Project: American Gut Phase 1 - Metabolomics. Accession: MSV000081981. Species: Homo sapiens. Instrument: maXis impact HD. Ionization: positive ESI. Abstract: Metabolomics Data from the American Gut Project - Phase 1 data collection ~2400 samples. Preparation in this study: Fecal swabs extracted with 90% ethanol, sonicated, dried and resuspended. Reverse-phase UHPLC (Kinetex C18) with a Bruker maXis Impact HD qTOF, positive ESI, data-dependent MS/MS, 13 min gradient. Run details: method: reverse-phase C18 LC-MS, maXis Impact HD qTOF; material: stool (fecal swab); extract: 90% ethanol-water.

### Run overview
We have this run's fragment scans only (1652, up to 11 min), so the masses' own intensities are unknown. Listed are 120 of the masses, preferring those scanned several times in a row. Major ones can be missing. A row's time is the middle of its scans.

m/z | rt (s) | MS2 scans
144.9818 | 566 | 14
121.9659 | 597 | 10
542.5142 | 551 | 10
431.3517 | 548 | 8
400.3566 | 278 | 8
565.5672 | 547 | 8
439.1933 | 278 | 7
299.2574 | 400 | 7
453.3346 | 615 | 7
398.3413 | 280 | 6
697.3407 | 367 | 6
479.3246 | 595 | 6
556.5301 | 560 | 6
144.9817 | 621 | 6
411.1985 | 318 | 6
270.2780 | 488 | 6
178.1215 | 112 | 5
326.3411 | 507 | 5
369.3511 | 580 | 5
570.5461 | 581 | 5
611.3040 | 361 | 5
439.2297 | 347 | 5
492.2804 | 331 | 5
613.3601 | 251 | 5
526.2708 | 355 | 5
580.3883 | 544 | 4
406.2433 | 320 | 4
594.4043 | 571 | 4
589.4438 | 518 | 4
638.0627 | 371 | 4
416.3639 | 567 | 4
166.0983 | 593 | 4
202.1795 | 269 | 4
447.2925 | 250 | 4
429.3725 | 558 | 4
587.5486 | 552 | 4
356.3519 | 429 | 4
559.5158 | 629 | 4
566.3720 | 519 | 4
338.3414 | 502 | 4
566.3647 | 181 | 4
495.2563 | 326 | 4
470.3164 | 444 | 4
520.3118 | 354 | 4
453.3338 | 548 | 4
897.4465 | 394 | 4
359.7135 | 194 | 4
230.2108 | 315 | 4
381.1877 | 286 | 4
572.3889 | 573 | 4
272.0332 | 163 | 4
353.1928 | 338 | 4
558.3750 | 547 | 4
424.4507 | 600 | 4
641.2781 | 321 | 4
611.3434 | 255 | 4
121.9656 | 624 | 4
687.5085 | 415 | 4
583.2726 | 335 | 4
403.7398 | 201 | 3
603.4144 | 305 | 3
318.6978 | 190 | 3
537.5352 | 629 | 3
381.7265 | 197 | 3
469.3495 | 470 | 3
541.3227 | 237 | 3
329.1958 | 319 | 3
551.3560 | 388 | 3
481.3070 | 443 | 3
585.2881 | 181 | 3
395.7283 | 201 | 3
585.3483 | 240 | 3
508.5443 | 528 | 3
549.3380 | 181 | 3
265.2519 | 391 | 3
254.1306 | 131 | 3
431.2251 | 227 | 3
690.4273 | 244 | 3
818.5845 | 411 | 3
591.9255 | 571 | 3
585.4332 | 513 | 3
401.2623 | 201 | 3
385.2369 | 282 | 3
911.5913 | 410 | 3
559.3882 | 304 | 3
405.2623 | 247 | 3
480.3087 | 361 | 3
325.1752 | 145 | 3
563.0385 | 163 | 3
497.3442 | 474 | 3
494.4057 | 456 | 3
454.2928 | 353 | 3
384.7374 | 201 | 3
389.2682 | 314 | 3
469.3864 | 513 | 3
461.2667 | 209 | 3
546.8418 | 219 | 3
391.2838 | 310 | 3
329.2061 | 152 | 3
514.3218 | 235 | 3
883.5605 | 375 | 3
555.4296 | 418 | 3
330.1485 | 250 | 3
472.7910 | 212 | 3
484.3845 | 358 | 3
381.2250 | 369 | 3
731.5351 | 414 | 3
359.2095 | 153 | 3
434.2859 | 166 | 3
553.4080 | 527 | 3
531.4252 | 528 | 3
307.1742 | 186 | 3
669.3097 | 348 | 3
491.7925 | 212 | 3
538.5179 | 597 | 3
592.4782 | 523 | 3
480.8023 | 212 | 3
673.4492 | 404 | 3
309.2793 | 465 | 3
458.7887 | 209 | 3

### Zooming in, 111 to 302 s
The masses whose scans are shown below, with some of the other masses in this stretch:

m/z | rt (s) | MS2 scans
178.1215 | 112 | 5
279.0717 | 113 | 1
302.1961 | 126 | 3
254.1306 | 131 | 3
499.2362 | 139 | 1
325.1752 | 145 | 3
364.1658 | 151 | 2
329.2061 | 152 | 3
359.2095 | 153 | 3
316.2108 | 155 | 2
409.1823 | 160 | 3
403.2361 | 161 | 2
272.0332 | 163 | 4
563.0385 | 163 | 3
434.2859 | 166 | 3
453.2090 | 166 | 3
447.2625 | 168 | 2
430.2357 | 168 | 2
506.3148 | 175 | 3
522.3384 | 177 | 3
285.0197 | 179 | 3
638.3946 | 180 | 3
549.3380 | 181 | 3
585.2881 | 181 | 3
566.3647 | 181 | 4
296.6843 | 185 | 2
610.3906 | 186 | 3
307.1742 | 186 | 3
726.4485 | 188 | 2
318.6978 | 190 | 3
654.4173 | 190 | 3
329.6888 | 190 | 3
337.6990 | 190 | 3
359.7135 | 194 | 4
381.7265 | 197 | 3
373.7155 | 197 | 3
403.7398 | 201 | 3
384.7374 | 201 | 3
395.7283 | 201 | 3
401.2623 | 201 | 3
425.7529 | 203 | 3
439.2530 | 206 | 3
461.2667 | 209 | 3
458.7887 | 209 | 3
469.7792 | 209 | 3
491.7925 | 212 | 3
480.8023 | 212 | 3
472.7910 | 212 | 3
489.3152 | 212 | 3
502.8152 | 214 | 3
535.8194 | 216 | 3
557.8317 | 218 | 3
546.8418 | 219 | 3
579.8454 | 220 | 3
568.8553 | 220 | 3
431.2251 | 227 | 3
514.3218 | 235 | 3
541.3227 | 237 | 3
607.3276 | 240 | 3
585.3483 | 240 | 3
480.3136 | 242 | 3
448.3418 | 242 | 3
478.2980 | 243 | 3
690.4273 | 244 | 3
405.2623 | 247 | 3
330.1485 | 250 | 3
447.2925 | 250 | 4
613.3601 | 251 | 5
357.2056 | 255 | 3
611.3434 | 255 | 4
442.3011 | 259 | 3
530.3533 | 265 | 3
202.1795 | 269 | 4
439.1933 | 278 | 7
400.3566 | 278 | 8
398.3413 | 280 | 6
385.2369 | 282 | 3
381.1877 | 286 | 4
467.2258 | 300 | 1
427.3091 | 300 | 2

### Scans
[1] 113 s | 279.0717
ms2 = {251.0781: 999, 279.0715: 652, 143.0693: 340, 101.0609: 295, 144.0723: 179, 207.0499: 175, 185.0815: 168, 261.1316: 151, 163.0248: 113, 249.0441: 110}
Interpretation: Candidate ion formulas, none certain: C11H11N4O5+, score 0.51; C11H19O4S2+, score 0.16. The first would be C11H10N4O5 as [M+H]+. Under C11H11N4O5+: peaks explained: 251.0781 C10H11N4O4+, 207.0499 C8H7N4O3+. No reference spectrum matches.

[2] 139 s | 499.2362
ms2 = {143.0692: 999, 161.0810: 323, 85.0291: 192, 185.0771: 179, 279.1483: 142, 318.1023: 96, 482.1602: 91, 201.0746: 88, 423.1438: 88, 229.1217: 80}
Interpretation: By mass alone: 85.0291 C4H5O2+. No confident formula. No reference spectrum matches.

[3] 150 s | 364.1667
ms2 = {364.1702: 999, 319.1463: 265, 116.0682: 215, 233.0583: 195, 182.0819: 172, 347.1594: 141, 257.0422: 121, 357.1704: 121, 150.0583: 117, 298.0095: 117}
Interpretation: Tentative composition C21H22N3O3+. This scan alone may not settle the call.

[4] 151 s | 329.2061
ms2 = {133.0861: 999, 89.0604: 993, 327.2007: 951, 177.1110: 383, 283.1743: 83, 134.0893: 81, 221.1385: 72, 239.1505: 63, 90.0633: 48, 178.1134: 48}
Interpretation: By mass alone: 133.0861 C6H13O3+, 89.0604 C4H9O2+. Possible markers: 133.0861 (polyethylene glycol unit), 89.0604 (polyethylene glycol unit). No confident formula. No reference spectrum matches.

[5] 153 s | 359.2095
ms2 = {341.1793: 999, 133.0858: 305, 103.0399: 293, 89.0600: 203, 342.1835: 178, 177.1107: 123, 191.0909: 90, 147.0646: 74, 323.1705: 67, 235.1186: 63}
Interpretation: Probably not a sample metabolite as such: magnesium adduct ion, MgC17H35O4S+. Estimated probability 0.81.

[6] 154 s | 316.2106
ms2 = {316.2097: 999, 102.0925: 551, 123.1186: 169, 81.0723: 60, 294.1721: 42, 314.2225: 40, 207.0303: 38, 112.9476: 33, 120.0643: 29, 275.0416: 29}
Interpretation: Ion formula C16H30NO5+; adduct and structure open. This scan alone may not settle the call.

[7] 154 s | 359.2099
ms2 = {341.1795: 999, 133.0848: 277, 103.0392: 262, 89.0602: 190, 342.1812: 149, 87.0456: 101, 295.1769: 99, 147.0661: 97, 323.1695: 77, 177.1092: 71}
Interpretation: Probably not a sample metabolite as such: magnesium adduct ion, MgC17H35O4S+. Estimated probability 0.81.

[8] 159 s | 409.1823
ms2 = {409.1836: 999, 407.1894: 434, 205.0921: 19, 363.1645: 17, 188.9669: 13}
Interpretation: Tentative composition C16H34KO9+. Another ion of the same compound would help confirm this.

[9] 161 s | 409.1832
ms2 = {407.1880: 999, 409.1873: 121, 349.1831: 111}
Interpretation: Ion formula C16H34KO9+; adduct and structure open. Another ion of the same compound would help confirm this. Much of the strong signal is not assigned to this ion.

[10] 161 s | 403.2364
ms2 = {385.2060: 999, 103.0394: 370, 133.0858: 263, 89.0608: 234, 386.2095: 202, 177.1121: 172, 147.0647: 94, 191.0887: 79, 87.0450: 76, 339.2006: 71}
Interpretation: Probably not a sample metabolite as such: magnesium adduct ion, MgC14H36N4O6Na+. Estimated probability 0.73.

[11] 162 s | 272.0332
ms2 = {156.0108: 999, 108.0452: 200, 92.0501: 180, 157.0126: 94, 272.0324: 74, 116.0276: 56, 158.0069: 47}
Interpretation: [M+H]+ of C9H10N4O2S2; a weak lead is sulfamethizole, Cc1nnc(NS(=O)(=O)c2ccc(N)cc2)s1 or something close to it. The selected precursor is its M+1 isotope peak. Estimated probability 0.50.

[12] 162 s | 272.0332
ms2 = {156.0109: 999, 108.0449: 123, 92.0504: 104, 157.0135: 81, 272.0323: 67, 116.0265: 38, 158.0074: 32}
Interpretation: [M+H]+ of C9H10N4O2S2; best candidate, uncertain: sulfamethizole, Cc1nnc(NS(=O)(=O)c2ccc(N)cc2)s1. The selected precursor is its M+1 isotope peak. Estimated probability 0.56.

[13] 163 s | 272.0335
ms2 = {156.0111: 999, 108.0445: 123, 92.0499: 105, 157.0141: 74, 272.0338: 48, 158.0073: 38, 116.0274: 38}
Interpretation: [M+H]+ of C9H10N4O2S2; best candidate, uncertain: sulfamethizole, Cc1nnc(NS(=O)(=O)c2ccc(N)cc2)s1. The selected precursor is its M+1 isotope peak. Estimated probability 0.56.

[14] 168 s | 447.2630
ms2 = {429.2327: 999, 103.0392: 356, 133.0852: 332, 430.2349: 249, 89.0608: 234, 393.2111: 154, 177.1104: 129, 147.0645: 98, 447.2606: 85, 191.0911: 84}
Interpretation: By mass alone: 103.0392 C4H7O3+. No confident formula. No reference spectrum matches.

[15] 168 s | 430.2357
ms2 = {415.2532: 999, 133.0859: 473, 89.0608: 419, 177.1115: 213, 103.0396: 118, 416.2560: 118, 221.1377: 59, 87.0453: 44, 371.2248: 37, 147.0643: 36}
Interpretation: By mass alone: 133.0859 C6H13O3+, 103.0396 C4H7O3+. Possible markers: 133.0859 (polyethylene glycol unit). No confident formula. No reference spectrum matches.

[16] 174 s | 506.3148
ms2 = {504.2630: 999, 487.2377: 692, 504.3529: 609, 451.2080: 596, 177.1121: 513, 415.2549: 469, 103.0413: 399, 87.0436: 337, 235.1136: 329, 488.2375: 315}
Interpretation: Tentative composition C21H48NO12+. This scan alone may not settle the call.

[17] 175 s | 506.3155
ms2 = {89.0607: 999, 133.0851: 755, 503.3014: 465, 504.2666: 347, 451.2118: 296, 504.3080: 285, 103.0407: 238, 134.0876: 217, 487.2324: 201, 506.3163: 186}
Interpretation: Tentative composition C21H48NO12+. This scan alone may not settle the call.

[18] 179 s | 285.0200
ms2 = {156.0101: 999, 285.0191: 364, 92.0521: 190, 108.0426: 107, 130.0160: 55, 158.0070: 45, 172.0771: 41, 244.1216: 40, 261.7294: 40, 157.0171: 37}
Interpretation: [M+H]+ of C10H9ClN4O2S, probably Sulfachloropyridazine, Nc1ccc(S(=O)(=O)Nc2ccc(Cl)nn2)cc1. Estimated probability 0.74. Class: Benzene and substituted derivatives.
Peak formulas, by exact mass:
  m/z 108.0426 C4H4N4+•
  m/z 130.0160 C4H5ClN3+ (*Nc1ccc(Cl)nn1)
  m/z 285.0191 precursor
Structure candidates for C10H9ClN4O2S [M+H]+, most likely first:
  Sulfachloropyridazine, Nc1ccc(S(=O)(=O)Nc2ccc(Cl)nn2)cc1 74%
  Sulfaclozine, Nc1ccc(S(=O)(=O)Nc2cncc(Cl)n2)cc1 9%
  not listed 17%

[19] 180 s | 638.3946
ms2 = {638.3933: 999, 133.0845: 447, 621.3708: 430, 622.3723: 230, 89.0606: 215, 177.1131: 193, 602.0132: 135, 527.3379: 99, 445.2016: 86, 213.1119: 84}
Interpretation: Tentative composition C27H60NO15+. This scan alone may not settle the call.

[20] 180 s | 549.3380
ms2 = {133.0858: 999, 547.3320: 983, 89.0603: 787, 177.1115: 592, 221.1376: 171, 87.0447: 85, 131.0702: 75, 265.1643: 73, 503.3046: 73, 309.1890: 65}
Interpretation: By mass alone: 131.0702 C6H11O3+, 89.0603 C4H9O2+, 87.0447 C4H7O2+. Possible markers: 89.0603 (polyethylene glycol unit). No confident formula. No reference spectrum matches.

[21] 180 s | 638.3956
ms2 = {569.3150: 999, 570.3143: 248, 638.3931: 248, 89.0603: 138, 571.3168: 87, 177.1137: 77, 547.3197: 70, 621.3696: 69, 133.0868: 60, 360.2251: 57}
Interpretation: Tentative composition C27H60NO15+. This scan alone may not settle the call. Much of the strong signal is not assigned to this ion.

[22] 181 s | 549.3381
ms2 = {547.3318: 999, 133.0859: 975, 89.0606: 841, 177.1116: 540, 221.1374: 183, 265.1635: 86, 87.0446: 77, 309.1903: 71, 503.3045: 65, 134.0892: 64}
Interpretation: By mass alone: 133.0859 C6H13O3+, 87.0446 C4H7O2+. Possible markers: 133.0859 (polyethylene glycol unit). No confident formula. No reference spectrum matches.

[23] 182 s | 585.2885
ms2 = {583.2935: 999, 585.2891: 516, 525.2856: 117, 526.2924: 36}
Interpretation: Tentative composition C24H50KO13+. Another ion of the same compound would help confirm this. Much of the strong signal is not assigned to this ion.

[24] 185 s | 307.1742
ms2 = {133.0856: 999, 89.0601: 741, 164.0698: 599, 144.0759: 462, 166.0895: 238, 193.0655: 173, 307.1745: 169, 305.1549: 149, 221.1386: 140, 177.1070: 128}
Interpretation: By mass alone: 144.0759 C5H10N3O2+, 89.0601 C4H9O2+. Possible markers: 89.0601 (polyethylene glycol unit). No confident formula. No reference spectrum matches.

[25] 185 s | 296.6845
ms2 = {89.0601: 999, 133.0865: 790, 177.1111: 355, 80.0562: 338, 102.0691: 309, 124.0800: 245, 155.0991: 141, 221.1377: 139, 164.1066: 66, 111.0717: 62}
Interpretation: By mass alone: 89.0601 C4H9O2+. Possible markers: 89.0601 (polyethylene glycol unit). No confident formula. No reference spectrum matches.

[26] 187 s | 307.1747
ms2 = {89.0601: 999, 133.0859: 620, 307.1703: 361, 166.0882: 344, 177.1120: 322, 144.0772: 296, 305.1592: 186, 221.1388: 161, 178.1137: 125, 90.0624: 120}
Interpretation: By mass alone: 133.0859 C6H13O3+, 89.0601 C4H9O2+. Possible markers: 133.0859 (polyethylene glycol unit), 89.0601 (polyethylene glycol unit). No confident formula. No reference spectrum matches.

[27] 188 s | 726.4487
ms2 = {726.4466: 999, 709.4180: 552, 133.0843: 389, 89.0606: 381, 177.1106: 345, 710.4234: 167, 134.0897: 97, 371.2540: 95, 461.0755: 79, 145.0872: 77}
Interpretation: Tentative composition C31H68NO17+. This scan alone may not settle the call.

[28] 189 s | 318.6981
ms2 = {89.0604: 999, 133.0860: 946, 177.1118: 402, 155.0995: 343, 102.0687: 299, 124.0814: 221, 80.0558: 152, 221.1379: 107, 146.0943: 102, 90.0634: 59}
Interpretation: By mass alone: 89.0604 C4H9O2+. Possible markers: 89.0604 (polyethylene glycol unit). No confident formula. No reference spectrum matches.

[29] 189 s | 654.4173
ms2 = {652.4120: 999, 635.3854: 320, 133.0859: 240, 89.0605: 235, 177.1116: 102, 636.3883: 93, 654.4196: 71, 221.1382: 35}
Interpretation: [M+NH4]+ of C28H58O15; best candidate, uncertain: HO-PEG14-OH, OCCOCCOCCOCCOCCOCCOCCOCCOCCOCCOCCOCCOCCOCCO. The selected precursor is its M+2 isotope peak. Estimated probability 0.67.

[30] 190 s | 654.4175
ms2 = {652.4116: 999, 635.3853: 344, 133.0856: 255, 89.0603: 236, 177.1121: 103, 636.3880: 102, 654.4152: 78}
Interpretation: [M+NH4]+ of C28H58O15; best candidate, uncertain: HO-PEG14-OH, OCCOCCOCCOCCOCCOCCOCCOCCOCCOCCOCCOCCOCCOCCO. The selected precursor is its M+2 isotope peak. Estimated probability 0.69.

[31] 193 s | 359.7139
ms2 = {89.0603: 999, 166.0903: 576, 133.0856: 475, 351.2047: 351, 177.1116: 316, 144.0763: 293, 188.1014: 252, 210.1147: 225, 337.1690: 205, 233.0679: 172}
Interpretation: By mass alone: 144.0763 C5H10N3O2+, 89.0603 C4H9O2+. Possible markers: 89.0603 (polyethylene glycol unit). No confident formula. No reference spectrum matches.

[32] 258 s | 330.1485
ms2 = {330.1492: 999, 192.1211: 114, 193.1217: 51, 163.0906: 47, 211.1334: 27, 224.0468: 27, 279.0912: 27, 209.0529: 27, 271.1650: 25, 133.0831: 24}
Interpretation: Tentative composition C19H21FNO3+.

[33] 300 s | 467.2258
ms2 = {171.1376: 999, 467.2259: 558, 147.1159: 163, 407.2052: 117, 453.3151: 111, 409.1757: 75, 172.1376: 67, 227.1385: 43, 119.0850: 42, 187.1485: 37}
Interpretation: Tentative composition C22H36NaO9+. This scan alone may not settle the call. Estimated probability 0.76.
Peak formulas, by exact mass:
  m/z 119.0850 C9H11+
  m/z 147.1159 C11H15+
  m/z 171.1376 C10H19O2+
  m/z 467.2259 precursor

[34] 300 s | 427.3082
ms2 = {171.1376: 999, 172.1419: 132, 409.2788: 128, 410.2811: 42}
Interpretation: Candidate ion formulas, none certain: C25H39N4O2+, score 0.28. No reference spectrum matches.

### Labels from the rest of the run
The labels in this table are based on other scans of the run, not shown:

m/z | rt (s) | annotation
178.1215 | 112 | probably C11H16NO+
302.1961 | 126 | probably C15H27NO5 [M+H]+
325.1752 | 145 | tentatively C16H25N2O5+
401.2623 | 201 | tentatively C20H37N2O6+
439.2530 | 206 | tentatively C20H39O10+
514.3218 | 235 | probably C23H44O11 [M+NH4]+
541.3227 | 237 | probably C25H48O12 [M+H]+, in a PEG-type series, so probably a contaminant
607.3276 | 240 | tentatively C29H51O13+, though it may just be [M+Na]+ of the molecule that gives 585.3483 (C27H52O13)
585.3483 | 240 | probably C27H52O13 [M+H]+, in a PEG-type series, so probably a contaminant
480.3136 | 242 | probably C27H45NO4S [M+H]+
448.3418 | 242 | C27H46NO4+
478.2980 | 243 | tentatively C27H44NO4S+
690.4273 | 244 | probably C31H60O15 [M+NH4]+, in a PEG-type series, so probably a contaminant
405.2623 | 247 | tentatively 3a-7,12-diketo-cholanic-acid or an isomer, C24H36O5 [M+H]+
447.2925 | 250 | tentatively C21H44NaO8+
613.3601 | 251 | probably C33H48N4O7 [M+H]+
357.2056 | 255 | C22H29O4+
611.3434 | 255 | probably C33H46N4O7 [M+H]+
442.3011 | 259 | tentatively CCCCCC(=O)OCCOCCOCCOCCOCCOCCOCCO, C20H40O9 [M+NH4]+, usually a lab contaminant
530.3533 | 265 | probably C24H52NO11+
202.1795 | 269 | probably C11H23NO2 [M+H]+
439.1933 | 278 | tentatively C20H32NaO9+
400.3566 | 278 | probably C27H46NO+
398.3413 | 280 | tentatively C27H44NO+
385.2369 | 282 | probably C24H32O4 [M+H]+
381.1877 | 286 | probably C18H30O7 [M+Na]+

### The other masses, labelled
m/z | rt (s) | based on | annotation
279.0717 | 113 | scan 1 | unknown
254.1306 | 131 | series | likely an ethoxylated polymer, in a series 44.026 Da apart in neutral mass
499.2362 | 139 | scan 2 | unknown
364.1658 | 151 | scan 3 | tentatively C21H22N3O3+
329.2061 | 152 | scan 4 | unknown
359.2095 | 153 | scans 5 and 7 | probably a magnesium adduct ion, in a PEG-type series, so probably a contaminant
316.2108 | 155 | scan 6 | probably C16H30NO5+
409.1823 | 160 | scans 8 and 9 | tentatively C16H34KO9+, in a PEG-type series, so probably a contaminant
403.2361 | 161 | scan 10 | probably a magnesium adduct ion, in a PEG-type series, so probably a contaminant
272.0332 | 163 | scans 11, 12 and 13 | perhaps an isotope peak of C9H11N4O2S2+
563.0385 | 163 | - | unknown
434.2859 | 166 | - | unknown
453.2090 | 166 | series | likely an ethoxylated polymer, in a series 44.026 Da apart in neutral mass
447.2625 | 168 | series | likely an ethoxylated polymer, in a series 44.026 Da apart in neutral mass
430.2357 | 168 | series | likely an ethoxylated polymer, in a series 44.026 Da apart in neutral mass
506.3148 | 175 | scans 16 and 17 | tentatively C21H48NO12+
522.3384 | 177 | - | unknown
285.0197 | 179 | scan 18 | likely Sulfachloropyridazine, C10H9ClN4O2S [M+H]+, often an added standard
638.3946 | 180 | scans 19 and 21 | tentatively C27H60NO15+
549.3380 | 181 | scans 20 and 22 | unknown
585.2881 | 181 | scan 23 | tentatively C24H50KO13+ (the spectrum may be mixed), in a PEG-type series, so probably a contaminant
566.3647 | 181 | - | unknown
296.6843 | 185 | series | likely an ethoxylated polymer, in a series 44.026 Da apart in neutral mass
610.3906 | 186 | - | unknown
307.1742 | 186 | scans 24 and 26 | unknown
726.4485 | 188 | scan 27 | tentatively C31H68NO17+
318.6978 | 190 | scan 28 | unknown
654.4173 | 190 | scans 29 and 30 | perhaps an isotope peak of C28H62NO15+
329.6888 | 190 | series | likely an ethoxylated polymer, in a series 44.026 Da apart in neutral mass
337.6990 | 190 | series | likely an ethoxylated polymer, in a series 44.026 Da apart in neutral mass
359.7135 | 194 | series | likely an ethoxylated polymer, in a series 44.026 Da apart in neutral mass
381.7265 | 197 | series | likely an ethoxylated polymer, in a series 44.026 Da apart in neutral mass
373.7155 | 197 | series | likely an ethoxylated polymer, in a series 44.026 Da apart in neutral mass
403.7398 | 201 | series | likely an ethoxylated polymer, in a series 44.026 Da apart in neutral mass
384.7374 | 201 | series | likely an ethoxylated polymer, in a series 44.026 Da apart in neutral mass
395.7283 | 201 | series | likely an ethoxylated polymer, in a series 44.026 Da apart in neutral mass
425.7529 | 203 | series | likely an ethoxylated polymer, in a series 44.026 Da apart in neutral mass
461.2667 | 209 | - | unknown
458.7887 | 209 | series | likely an ethoxylated polymer, in a series 44.026 Da apart in neutral mass
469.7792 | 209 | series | likely an ethoxylated polymer, in a series 44.026 Da apart in neutral mass
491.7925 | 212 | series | likely an ethoxylated polymer, in a series 44.026 Da apart in neutral mass
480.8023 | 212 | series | likely an ethoxylated polymer, in a series 44.026 Da apart in neutral mass
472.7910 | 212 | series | likely an ethoxylated polymer, in a series 44.026 Da apart in neutral mass
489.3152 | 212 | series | likely an ethoxylated polymer, in a series 44.026 Da apart in neutral mass
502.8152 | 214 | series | likely an ethoxylated polymer, in a series 44.026 Da apart in neutral mass
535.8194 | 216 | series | likely an ethoxylated polymer, in a series 44.026 Da apart in neutral mass
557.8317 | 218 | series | likely an ethoxylated polymer, in a series 44.026 Da apart in neutral mass
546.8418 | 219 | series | likely an ethoxylated polymer, in a series 44.026 Da apart in neutral mass
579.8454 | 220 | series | likely an ethoxylated polymer, in a series 44.026 Da apart in neutral mass
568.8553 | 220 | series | likely an ethoxylated polymer, in a series 44.026 Da apart in neutral mass
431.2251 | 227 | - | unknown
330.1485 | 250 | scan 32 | tentatively C19H21FNO3+
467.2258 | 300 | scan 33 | tentatively C22H36NaO9+
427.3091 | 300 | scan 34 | unknown